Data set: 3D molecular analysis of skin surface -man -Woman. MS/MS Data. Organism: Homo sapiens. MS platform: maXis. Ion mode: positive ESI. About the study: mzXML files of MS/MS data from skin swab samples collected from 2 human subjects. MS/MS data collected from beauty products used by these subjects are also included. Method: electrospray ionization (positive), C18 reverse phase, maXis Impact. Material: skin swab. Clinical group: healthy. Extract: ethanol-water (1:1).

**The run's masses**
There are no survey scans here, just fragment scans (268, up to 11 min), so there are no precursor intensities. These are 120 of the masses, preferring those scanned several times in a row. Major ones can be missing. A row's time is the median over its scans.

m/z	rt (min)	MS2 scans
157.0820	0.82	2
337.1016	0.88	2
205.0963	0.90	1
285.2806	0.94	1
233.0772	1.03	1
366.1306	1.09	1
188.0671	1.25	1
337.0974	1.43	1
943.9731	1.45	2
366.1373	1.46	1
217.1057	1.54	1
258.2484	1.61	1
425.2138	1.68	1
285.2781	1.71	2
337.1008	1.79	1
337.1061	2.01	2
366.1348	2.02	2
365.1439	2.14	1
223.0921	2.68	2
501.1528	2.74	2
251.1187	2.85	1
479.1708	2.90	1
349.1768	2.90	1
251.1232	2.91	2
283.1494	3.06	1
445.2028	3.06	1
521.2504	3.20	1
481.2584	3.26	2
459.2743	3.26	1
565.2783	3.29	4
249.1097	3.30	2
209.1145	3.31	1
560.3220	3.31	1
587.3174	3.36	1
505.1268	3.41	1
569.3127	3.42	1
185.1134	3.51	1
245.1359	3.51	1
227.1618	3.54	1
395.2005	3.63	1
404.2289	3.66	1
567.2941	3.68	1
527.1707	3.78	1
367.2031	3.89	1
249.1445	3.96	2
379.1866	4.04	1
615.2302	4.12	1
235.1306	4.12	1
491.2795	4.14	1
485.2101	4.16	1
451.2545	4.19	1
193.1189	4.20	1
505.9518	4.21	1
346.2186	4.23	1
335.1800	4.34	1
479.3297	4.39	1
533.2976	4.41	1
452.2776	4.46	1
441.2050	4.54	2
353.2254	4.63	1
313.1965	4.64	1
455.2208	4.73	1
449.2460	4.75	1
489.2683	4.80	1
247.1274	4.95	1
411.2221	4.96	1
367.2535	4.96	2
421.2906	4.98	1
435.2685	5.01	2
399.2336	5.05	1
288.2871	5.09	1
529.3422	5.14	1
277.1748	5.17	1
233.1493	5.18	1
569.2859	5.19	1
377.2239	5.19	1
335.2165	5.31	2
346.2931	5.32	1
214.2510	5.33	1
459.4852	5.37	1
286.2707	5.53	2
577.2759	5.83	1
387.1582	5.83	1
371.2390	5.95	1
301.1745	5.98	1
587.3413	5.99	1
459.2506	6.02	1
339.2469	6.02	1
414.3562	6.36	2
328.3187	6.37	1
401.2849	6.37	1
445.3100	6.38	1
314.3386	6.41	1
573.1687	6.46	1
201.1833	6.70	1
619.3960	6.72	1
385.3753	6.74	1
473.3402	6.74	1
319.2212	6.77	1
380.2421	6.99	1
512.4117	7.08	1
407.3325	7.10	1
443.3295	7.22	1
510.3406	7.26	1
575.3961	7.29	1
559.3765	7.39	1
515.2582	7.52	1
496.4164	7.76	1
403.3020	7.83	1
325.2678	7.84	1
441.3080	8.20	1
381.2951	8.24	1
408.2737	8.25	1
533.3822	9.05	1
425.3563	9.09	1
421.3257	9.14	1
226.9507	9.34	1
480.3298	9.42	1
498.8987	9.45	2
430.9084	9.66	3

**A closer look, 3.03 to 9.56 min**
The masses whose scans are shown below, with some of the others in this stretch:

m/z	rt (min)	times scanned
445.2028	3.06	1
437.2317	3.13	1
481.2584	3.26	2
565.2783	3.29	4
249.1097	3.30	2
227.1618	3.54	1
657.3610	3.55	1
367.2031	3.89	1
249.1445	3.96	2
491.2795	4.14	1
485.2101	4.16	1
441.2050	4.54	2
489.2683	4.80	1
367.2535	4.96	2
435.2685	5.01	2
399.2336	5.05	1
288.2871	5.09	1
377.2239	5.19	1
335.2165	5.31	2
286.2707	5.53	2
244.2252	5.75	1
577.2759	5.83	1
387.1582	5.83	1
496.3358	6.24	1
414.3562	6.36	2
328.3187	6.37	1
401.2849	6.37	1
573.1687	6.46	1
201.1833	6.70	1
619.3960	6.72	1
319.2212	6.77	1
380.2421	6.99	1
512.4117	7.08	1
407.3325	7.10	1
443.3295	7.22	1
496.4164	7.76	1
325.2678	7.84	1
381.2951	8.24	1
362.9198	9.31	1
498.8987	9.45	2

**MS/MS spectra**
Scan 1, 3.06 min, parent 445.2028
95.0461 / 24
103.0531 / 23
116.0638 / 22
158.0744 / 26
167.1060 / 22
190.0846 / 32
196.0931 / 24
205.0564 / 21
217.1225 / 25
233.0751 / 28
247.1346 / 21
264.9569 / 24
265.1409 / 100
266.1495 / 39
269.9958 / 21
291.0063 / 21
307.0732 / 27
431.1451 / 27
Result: Tentative composition C21H33O10+. A better scan would help confirm this. Some main peaks are unassigned, so the spectrum may be mixed.

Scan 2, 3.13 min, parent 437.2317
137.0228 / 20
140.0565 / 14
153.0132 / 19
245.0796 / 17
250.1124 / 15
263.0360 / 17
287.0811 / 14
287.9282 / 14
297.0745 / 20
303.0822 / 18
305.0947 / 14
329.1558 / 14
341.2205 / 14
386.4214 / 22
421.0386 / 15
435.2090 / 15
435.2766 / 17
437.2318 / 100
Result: Tentative composition C18H38NaO10+. This ion alone may not settle the call. Some main peaks are unassigned, so the spectrum may be mixed.

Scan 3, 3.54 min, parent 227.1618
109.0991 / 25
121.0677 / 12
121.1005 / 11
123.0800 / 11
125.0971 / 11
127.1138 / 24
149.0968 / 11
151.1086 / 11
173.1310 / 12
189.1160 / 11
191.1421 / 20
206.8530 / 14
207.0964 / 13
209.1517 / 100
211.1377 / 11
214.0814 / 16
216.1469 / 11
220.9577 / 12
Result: Tentative composition C13H23O3+. A better scan would help confirm this.

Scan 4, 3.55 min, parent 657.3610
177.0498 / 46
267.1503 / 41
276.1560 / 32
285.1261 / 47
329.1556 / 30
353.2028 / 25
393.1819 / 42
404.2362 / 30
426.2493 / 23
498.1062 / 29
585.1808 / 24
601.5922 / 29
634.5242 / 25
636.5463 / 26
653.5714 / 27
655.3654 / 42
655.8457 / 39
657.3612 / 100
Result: Tentative composition C28H58NaO15+. This ion alone may not settle the call.

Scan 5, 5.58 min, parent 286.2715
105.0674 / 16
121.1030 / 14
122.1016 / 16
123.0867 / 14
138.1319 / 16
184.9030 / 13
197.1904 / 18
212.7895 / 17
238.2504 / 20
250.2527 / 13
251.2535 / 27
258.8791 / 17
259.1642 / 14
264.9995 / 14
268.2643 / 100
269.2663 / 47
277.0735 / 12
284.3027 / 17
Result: Ion formula C17H36NO2+; adduct and structure open. Some main peaks are unassigned, so the spectrum may be mixed.

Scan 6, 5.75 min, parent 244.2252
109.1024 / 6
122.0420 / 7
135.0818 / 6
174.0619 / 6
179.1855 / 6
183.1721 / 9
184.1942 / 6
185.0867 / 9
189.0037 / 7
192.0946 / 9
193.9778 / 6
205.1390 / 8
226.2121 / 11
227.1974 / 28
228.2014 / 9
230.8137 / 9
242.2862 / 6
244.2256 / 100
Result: Tentative composition C14H30NO2+. A better scan would help confirm this.

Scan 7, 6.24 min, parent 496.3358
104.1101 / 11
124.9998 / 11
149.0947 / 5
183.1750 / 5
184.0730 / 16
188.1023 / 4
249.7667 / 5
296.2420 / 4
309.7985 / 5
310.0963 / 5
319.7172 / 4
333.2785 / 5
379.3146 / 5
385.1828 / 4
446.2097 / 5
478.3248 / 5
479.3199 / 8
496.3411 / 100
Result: Tentative composition C24H51NO7P+.

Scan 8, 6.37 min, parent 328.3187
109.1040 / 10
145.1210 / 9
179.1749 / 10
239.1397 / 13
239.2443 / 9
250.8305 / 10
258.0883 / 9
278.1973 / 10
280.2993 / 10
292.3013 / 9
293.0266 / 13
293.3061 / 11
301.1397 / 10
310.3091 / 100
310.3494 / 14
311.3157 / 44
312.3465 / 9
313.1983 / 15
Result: Tentative composition C20H42NO2+.
Peak assignments: 145.1210 = C8H17O2+ | 280.2993 = C19H38N+ | 292.3013 = C20H38N+ | 310.3091 = C20H40NO+

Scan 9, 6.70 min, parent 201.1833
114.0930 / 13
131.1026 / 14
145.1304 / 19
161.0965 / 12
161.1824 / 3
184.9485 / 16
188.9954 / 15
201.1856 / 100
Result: Tentative composition C12H25O2+. A better scan would help confirm this.

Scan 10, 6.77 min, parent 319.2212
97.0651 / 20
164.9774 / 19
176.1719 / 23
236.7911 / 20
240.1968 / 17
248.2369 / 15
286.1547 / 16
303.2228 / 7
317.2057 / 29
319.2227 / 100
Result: Tentative composition C18H32NaO3+. This ion alone may not settle the call.

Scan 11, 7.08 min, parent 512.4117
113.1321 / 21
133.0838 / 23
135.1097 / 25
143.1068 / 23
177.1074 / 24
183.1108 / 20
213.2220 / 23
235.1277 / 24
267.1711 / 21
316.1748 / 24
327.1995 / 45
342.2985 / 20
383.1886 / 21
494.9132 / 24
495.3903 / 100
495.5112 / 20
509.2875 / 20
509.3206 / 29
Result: Ion formula C26H58NO8+; adduct and structure open. A better scan would help confirm this. Some main peaks are unassigned, so the spectrum may be mixed.

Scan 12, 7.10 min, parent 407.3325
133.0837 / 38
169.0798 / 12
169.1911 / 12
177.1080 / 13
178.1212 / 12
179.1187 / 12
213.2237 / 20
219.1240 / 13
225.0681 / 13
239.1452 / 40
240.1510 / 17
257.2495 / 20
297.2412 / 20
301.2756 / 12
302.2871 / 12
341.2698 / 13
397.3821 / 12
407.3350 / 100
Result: Tentative composition C22H47O6+. A better scan would help confirm this. Some main peaks are unassigned, so the spectrum may be mixed.

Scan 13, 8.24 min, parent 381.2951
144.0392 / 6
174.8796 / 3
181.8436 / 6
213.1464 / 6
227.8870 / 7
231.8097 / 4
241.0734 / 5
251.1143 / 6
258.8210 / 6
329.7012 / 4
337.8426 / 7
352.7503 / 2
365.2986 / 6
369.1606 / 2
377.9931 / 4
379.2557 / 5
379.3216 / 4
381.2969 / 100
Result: Tentative composition C21H42NaO4+. This ion alone may not settle the call.

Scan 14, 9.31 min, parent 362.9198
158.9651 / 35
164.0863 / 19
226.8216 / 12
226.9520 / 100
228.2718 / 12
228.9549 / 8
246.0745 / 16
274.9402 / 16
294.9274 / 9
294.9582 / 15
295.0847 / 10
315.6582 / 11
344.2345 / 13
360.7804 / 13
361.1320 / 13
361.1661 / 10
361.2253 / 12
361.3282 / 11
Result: Reads as inorganic or metal-containing ion. A better scan would help confirm this.

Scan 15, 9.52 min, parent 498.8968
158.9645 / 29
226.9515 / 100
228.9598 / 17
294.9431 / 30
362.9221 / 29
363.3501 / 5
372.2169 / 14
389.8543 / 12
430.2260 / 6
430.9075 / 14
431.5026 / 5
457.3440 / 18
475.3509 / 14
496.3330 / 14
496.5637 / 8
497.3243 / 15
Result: Reads as salt cluster ion.

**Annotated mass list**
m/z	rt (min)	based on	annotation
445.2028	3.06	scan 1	tentatively C21H33O10+ (the spectrum may be mixed)
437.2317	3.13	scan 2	tentatively C18H38NaO10+ (the spectrum may be mixed)
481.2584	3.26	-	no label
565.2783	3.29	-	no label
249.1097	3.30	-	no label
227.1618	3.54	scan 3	tentatively C13H23O3+
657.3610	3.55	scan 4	tentatively C28H58NaO15+
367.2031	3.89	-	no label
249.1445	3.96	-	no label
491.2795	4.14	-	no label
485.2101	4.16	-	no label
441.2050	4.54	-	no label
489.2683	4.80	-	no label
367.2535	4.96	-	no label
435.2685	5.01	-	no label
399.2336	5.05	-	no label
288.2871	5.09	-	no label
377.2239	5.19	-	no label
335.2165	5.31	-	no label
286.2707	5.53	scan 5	probably C17H36NO2+ (the spectrum may be mixed)
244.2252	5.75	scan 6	tentatively C14H30NO2+
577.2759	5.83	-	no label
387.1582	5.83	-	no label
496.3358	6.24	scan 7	tentatively C24H51NO7P+
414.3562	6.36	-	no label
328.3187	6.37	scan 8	tentatively C20H42NO2+
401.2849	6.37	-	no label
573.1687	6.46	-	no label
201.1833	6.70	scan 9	tentatively C12H25O2+
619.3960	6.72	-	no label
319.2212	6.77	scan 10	tentatively C18H32NaO3+
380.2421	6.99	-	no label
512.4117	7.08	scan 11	probably C26H58NO8+ (the spectrum may be mixed)
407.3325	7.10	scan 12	tentatively C22H47O6+ (the spectrum may be mixed)
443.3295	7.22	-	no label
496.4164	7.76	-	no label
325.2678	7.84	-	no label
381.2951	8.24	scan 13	tentatively C21H42NaO4+
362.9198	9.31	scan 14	probably an inorganic or metal-containing ion
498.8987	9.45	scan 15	probably a salt cluster ion